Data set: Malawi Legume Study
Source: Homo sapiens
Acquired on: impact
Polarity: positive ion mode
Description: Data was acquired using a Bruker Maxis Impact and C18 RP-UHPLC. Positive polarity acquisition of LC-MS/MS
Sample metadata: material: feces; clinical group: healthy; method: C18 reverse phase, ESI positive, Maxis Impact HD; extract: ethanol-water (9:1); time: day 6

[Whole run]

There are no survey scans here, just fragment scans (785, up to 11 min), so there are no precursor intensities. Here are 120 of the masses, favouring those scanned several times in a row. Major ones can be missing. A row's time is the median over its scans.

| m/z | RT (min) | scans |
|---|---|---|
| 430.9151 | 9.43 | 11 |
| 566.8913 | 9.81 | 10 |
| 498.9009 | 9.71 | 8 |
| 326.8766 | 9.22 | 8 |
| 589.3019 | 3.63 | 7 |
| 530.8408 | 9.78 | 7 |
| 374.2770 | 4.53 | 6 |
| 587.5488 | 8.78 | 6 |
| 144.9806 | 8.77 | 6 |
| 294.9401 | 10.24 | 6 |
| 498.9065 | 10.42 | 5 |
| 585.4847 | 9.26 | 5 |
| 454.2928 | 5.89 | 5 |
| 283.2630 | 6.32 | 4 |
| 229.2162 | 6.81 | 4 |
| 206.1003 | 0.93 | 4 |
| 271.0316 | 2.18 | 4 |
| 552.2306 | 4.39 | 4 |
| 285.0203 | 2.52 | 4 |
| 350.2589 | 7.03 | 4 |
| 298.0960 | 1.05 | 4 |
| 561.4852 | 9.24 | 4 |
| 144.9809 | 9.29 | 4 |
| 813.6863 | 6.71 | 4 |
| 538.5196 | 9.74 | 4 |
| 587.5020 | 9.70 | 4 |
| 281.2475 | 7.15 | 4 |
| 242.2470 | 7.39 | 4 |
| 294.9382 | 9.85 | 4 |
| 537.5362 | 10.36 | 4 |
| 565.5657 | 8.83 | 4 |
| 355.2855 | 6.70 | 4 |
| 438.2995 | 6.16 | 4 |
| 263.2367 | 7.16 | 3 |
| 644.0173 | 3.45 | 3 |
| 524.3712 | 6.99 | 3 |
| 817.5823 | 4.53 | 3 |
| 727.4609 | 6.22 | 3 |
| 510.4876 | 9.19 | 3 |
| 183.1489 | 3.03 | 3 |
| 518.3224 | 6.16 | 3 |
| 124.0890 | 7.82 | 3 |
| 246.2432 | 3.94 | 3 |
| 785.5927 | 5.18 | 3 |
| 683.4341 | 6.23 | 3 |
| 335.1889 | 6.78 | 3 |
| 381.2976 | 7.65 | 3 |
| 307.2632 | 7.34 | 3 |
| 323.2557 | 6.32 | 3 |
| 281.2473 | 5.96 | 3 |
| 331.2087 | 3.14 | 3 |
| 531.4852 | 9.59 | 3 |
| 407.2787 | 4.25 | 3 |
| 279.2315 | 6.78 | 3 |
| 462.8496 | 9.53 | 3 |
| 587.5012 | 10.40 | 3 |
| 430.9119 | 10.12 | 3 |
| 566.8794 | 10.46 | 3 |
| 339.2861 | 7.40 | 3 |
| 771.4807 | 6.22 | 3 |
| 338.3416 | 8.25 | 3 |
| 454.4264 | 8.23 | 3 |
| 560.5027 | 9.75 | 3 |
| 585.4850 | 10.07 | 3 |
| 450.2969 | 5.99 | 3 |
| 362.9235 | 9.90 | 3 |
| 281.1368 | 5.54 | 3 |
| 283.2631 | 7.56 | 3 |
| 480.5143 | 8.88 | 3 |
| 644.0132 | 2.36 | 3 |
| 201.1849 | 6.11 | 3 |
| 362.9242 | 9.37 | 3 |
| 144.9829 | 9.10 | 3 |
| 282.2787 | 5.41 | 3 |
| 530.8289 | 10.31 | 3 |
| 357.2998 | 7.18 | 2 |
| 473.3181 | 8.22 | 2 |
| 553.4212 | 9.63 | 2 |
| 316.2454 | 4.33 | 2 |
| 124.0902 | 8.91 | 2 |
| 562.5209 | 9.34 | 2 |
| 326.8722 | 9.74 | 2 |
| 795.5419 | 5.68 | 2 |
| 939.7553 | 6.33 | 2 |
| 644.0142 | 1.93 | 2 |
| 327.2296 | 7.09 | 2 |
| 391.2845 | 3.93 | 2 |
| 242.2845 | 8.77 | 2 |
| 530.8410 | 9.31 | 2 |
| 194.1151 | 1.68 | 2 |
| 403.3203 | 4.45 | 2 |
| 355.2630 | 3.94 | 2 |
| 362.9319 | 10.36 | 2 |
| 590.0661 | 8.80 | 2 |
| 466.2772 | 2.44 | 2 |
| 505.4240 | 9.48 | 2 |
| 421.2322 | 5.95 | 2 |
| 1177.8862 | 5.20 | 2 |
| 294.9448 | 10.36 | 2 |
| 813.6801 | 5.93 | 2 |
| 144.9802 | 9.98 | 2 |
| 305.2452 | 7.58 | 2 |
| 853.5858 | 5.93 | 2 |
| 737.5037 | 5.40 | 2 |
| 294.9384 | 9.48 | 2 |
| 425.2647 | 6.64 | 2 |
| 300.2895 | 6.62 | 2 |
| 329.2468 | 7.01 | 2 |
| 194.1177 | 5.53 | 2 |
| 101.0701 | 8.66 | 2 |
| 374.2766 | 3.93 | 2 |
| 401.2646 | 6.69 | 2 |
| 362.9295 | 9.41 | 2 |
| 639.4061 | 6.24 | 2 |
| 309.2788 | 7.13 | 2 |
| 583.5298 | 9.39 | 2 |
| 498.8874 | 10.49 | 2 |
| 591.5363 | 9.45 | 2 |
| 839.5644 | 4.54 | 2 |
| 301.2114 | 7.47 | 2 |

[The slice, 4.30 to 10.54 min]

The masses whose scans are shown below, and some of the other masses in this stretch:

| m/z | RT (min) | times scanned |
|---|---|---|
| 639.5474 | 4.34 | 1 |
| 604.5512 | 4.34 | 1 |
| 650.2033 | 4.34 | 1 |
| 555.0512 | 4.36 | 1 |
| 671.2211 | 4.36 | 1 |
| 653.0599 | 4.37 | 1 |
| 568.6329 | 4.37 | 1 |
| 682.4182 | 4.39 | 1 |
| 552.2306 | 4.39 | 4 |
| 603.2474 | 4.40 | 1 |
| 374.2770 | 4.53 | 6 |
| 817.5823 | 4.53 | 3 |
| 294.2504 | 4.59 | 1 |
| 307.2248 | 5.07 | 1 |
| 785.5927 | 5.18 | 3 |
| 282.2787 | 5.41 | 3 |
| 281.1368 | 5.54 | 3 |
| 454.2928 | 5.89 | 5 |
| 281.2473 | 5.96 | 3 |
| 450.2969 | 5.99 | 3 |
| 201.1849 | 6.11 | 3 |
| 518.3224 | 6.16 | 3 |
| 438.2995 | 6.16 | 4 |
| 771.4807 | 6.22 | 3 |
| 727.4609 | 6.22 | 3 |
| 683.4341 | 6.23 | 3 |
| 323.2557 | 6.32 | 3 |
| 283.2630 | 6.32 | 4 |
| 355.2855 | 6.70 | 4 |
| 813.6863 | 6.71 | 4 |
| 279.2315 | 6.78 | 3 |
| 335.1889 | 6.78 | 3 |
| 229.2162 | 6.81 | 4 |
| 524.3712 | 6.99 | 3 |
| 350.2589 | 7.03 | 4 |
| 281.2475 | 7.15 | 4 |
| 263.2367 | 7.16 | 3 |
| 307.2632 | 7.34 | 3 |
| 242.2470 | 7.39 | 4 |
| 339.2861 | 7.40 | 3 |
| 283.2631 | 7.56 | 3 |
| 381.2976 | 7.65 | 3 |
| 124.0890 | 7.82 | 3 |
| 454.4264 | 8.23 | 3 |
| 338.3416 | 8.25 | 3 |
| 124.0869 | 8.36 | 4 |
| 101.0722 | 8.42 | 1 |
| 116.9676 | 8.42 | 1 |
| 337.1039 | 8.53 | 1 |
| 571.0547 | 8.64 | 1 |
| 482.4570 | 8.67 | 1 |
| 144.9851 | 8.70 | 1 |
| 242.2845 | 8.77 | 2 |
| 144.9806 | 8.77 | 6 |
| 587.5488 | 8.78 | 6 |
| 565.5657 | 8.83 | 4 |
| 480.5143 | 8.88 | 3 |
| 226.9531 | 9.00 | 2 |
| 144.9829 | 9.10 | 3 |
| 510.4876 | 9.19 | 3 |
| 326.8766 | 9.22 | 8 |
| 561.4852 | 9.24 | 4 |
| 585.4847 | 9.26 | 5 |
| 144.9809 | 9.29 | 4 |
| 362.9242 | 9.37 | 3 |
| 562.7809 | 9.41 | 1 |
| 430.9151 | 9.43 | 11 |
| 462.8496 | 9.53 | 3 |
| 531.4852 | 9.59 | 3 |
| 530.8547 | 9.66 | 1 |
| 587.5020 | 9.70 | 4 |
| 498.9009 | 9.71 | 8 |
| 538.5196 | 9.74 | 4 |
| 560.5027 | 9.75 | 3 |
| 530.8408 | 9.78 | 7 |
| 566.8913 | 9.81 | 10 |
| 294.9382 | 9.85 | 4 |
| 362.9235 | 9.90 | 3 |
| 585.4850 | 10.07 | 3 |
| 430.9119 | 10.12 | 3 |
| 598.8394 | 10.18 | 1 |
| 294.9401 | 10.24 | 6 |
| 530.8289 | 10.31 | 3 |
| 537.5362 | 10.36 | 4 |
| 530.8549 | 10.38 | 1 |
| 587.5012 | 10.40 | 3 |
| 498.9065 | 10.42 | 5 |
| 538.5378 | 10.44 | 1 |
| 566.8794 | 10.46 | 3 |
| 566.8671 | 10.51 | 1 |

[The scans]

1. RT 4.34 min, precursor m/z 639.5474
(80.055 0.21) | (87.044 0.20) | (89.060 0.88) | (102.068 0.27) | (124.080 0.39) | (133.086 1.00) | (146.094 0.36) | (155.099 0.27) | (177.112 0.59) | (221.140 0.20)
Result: Small ions: 89.060 C4H9O2+, 87.044 C4H7O2+. Commonly read as 89.060 (polyethylene glycol unit), though other structures fit. Formula: undetermined. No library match.

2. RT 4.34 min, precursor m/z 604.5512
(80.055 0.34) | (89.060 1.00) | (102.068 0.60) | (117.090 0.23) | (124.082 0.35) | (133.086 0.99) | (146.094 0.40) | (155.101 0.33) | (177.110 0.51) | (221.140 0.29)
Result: Small ions: 89.060 C4H9O2+. Commonly read as 89.060 (polyethylene glycol unit), though other structures fit. Formula: undetermined. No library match.

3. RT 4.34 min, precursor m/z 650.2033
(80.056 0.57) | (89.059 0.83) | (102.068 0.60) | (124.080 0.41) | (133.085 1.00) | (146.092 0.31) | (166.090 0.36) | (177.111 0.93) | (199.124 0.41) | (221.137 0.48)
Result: Small ions: 146.092 C5H12N3O2+, 89.059 C4H9O2+. Commonly read as 89.059 (polyethylene glycol unit), though other structures fit. Formula: undetermined. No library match.

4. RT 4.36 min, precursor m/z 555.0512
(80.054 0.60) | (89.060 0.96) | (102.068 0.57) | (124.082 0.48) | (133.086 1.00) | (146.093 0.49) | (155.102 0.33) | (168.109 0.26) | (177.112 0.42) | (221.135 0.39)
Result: Small ions: 133.086 C6H13O3+, 89.060 C4H9O2+. Commonly read as 133.086 (polyethylene glycol unit), 89.060 (polyethylene glycol unit), though other structures fit. Formula: undetermined. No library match.

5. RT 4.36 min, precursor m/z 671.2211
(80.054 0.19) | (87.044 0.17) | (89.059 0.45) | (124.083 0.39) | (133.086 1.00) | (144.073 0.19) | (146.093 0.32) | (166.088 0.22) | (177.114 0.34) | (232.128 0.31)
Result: Small ions: 133.086 C6H13O3+, 89.059 C4H9O2+, 87.044 C4H7O2+. Commonly read as 133.086 (polyethylene glycol unit), 89.059 (polyethylene glycol unit), though other structures fit. Formula: undetermined. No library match.

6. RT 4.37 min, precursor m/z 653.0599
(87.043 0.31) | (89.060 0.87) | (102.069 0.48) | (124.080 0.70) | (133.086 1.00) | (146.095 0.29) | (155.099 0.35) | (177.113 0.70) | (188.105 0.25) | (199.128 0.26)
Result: Small ions: 89.060 C4H9O2+, 87.043 C4H7O2+. Commonly read as 89.060 (polyethylene glycol unit), though other structures fit. Formula: undetermined. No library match.

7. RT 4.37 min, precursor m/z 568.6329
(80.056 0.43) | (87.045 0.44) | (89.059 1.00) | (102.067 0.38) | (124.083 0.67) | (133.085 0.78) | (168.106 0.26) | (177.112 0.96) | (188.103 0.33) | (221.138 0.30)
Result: Small ions: 89.059 C4H9O2+, 87.045 C4H7O2+. Commonly read as 89.059 (polyethylene glycol unit), though other structures fit. Formula: undetermined. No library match.

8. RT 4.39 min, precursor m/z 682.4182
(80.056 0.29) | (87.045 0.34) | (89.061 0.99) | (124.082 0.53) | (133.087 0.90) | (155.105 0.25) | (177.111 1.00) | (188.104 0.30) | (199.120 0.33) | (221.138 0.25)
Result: Ion formula probably C29H64NO16+. This spectrum alone may not be enough to confirm it.

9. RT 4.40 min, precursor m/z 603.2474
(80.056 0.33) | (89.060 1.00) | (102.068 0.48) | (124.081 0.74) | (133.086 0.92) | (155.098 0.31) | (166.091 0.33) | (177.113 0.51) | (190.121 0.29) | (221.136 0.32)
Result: Small ions: 89.060 C4H9O2+. Commonly read as 89.060 (polyethylene glycol unit), though other structures fit. Formula: undetermined. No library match.

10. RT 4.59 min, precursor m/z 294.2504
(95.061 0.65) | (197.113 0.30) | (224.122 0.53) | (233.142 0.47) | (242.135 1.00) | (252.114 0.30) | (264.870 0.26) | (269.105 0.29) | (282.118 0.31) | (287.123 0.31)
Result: Formula: undetermined. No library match.

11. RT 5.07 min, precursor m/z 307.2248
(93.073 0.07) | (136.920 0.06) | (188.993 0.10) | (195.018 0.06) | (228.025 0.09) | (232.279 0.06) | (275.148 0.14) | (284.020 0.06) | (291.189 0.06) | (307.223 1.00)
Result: Ion formula probably C17H32NaO3+. This ion alone may not settle the call.

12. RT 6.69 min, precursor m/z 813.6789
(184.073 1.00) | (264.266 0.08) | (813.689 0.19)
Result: Fragments are those of a sphingomyelin. Mass fits SM 42:2;O2, C47H93N2O6P, as [M+H]+.
Peaks: 184.073 C5H15NO4P+; 813.689 precursor

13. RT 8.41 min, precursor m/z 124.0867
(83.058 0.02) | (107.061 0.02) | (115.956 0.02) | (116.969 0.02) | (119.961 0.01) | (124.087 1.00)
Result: Ion formula C6H10N3+; adduct and structure open.

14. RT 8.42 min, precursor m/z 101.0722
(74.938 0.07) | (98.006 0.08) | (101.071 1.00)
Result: Ion formula probably C4H9N2O+.

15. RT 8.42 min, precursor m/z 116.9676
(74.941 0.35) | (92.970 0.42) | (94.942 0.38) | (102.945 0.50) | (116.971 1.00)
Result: Likely inorganic or metal-containing ion. Confidence 0.65.

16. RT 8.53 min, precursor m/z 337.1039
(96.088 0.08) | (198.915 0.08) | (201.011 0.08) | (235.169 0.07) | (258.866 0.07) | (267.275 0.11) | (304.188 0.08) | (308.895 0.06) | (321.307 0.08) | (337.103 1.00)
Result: Ion formula probably C18H18NaO5+. A better scan would help confirm this.

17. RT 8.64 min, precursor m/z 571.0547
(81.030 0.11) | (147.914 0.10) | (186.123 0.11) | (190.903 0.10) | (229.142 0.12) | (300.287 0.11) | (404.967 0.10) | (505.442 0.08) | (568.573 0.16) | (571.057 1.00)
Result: Likely inorganic or metal-containing ion. Confidence 0.65.

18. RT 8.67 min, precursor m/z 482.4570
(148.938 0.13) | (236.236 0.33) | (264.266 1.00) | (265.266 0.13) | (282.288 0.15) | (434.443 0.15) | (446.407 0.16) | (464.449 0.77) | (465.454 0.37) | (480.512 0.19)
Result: Ion formula probably C30H60NO3+. This ion alone may not settle the call.

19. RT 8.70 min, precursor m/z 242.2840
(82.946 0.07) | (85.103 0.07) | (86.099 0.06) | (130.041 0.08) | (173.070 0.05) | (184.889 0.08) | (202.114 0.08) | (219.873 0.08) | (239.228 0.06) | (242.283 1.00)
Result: Ion formula probably C16H36N+.

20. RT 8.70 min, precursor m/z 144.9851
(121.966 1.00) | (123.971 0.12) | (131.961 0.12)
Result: Likely inorganic or metal-containing ion. A better scan would help confirm this. Confidence 0.58.

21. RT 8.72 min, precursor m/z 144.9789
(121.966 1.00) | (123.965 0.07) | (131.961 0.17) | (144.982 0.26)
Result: Likely inorganic or metal-containing ion. A better scan would help confirm this. Confidence 0.67.

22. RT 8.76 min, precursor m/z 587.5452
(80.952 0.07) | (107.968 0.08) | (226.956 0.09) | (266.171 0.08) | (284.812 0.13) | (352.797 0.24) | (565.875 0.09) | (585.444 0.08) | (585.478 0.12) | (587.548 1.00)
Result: Ion formula probably C36H72N2NaO2+. This ion alone may not settle the call.

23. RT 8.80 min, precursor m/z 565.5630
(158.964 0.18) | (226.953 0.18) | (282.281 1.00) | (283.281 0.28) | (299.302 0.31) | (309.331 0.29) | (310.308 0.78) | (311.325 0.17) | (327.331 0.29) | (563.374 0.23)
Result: Ion formula probably C36H73N2O2+. A better scan would help confirm this.

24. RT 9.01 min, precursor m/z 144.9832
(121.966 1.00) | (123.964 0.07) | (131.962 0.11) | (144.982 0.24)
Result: Likely inorganic or metal-containing ion. Confidence 0.80.

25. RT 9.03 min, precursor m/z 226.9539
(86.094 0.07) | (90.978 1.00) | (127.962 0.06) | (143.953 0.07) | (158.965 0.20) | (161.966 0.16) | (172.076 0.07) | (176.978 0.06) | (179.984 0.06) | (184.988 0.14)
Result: Likely salt cluster ion. Confidence 0.80.

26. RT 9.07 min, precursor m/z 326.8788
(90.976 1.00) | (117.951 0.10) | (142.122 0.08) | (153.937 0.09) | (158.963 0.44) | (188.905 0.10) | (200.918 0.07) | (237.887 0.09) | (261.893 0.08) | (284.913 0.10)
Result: Likely inorganic or metal-containing ion. A better scan would help confirm this. Confidence 0.74.

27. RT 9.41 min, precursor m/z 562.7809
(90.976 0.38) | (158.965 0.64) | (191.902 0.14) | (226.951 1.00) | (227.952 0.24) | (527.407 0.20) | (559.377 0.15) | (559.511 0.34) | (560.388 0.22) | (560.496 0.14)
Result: Likely inorganic or metal-containing ion. Confidence 0.65.

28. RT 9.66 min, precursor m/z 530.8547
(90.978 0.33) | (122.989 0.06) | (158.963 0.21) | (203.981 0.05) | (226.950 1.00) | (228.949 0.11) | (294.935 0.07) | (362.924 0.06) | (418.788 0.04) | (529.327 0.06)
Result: Likely inorganic or metal-containing ion. Confidence 0.65.

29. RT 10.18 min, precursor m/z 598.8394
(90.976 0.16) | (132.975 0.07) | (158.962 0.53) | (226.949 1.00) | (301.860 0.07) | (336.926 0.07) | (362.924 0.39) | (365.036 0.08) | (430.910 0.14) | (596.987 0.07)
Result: Likely inorganic or metal-containing ion. Confidence 0.65.

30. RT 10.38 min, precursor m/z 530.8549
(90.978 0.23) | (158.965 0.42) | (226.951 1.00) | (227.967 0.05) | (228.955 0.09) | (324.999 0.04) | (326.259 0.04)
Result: Likely inorganic or metal-containing ion. Confidence 0.65.

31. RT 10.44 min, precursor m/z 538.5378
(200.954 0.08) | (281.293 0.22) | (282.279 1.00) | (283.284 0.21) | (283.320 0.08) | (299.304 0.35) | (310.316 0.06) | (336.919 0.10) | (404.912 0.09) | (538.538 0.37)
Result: [M+H]+ of C34H68N2O2; a weak lead is N-[2-(hexadecanoylamino)ethyl]hexadecanamide, CCCCCCCCCCCCCCCC(=O)NCCNC(=O)CCCCCCCCCCCCCCC or something close to it. Confidence 0.53. Class: Fatty Acyls. What was isolated is the M+1 isotope of that ion.

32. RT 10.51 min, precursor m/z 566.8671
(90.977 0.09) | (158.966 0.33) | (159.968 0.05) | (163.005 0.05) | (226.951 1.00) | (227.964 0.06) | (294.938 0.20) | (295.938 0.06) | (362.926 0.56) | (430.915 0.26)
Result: Likely inorganic or metal-containing ion. Confidence 0.80.

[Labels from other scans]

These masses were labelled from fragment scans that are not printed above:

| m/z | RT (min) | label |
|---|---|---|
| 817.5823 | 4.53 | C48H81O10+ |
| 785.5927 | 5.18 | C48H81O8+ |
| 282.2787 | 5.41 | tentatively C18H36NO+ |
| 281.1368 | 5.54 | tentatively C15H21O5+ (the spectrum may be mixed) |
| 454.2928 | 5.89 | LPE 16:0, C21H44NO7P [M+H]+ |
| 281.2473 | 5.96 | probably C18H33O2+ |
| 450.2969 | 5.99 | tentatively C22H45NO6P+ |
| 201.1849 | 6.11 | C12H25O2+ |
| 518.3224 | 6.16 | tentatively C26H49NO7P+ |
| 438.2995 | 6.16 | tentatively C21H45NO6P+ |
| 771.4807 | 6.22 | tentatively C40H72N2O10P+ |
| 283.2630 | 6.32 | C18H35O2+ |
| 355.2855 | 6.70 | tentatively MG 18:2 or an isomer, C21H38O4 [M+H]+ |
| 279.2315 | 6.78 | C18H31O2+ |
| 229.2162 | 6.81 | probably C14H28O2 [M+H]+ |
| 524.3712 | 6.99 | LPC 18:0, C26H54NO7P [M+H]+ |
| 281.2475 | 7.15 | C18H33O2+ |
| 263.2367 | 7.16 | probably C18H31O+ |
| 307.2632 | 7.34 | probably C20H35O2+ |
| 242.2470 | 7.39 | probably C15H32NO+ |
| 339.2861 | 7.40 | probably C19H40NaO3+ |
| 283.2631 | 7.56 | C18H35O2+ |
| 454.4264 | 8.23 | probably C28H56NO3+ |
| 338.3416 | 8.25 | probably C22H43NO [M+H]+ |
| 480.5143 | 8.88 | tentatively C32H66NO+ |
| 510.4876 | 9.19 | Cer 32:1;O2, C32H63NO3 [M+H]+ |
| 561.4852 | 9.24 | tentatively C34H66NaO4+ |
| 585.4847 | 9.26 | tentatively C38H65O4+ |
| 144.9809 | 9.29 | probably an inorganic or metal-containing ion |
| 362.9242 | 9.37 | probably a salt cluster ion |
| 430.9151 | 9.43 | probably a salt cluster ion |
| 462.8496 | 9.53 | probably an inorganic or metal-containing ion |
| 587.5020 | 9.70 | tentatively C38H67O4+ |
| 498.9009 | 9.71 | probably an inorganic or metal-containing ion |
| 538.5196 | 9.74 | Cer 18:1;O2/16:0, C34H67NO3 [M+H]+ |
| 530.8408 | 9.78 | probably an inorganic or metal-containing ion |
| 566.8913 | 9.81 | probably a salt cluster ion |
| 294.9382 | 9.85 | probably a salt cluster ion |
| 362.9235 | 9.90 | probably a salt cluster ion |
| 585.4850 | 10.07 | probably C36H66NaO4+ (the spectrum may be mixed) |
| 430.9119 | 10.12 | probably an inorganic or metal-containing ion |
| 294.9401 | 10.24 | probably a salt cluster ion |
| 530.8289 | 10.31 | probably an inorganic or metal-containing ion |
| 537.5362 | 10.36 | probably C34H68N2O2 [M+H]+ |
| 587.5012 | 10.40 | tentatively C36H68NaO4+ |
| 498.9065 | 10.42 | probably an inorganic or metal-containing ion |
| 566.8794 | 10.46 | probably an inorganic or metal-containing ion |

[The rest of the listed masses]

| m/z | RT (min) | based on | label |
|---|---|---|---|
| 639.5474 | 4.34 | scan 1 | unlabelled |
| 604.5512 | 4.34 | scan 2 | unlabelled |
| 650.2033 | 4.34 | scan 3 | unlabelled |
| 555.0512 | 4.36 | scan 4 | unlabelled |
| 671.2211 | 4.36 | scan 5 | unlabelled |
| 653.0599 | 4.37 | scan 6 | unlabelled |
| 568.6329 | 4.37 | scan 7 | unlabelled |
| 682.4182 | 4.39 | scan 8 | tentatively C29H64NO16+ |
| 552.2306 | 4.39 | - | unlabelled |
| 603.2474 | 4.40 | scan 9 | unlabelled |
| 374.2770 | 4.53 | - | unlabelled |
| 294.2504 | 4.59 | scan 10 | unlabelled |
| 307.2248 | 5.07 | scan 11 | tentatively C17H32NaO3+ |
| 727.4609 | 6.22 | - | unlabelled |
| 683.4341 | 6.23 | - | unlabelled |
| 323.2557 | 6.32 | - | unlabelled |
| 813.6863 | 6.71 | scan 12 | SM 42:2;O2, C47H93N2O6P [M+H]+ |
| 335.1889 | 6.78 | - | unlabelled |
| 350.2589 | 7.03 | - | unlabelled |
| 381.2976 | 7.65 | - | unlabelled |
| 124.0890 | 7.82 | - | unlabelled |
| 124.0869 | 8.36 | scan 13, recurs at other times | probably C6H10N3+ (perhaps background, or a peak's tail) |
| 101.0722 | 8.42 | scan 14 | tentatively C4H9N2O+ |
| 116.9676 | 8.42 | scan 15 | probably an inorganic or metal-containing ion |
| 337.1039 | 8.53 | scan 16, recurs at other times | tentatively C18H18NaO5+ (perhaps background, or a peak's tail) |
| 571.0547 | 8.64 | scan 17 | probably an inorganic or metal-containing ion |
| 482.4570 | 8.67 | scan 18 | tentatively C30H60NO3+ |
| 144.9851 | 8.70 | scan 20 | probably an inorganic or metal-containing ion |
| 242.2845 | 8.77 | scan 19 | tentatively C16H36N+ |
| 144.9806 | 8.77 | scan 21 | probably an inorganic or metal-containing ion |
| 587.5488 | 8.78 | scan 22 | tentatively C36H72N2NaO2+ |
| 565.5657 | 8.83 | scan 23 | tentatively C36H73N2O2+ |
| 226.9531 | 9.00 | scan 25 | probably a salt cluster ion |
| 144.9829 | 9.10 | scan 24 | probably an inorganic or metal-containing ion |
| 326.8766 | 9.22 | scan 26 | probably an inorganic or metal-containing ion |
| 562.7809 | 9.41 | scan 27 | probably an inorganic or metal-containing ion |
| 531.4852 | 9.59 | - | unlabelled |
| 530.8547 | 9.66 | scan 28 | probably an inorganic or metal-containing ion |
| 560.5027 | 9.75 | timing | probably [M+Na]+ of the molecule that gives 538.5196 (Cer 18:1;O2/16:0) |
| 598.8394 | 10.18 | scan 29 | probably an inorganic or metal-containing ion |
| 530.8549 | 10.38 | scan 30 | probably an inorganic or metal-containing ion |
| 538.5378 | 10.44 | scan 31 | perhaps an isotope peak of C34H69N2O2+ |
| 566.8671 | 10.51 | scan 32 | probably an inorganic or metal-containing ion |

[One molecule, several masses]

- At 9.74 min, 2 masses probably come from one molecule, Cer 18:1;O2/16:0 (C34H67NO3): 538.5196 [M+H]+ and 560.5027 [M+Na]+.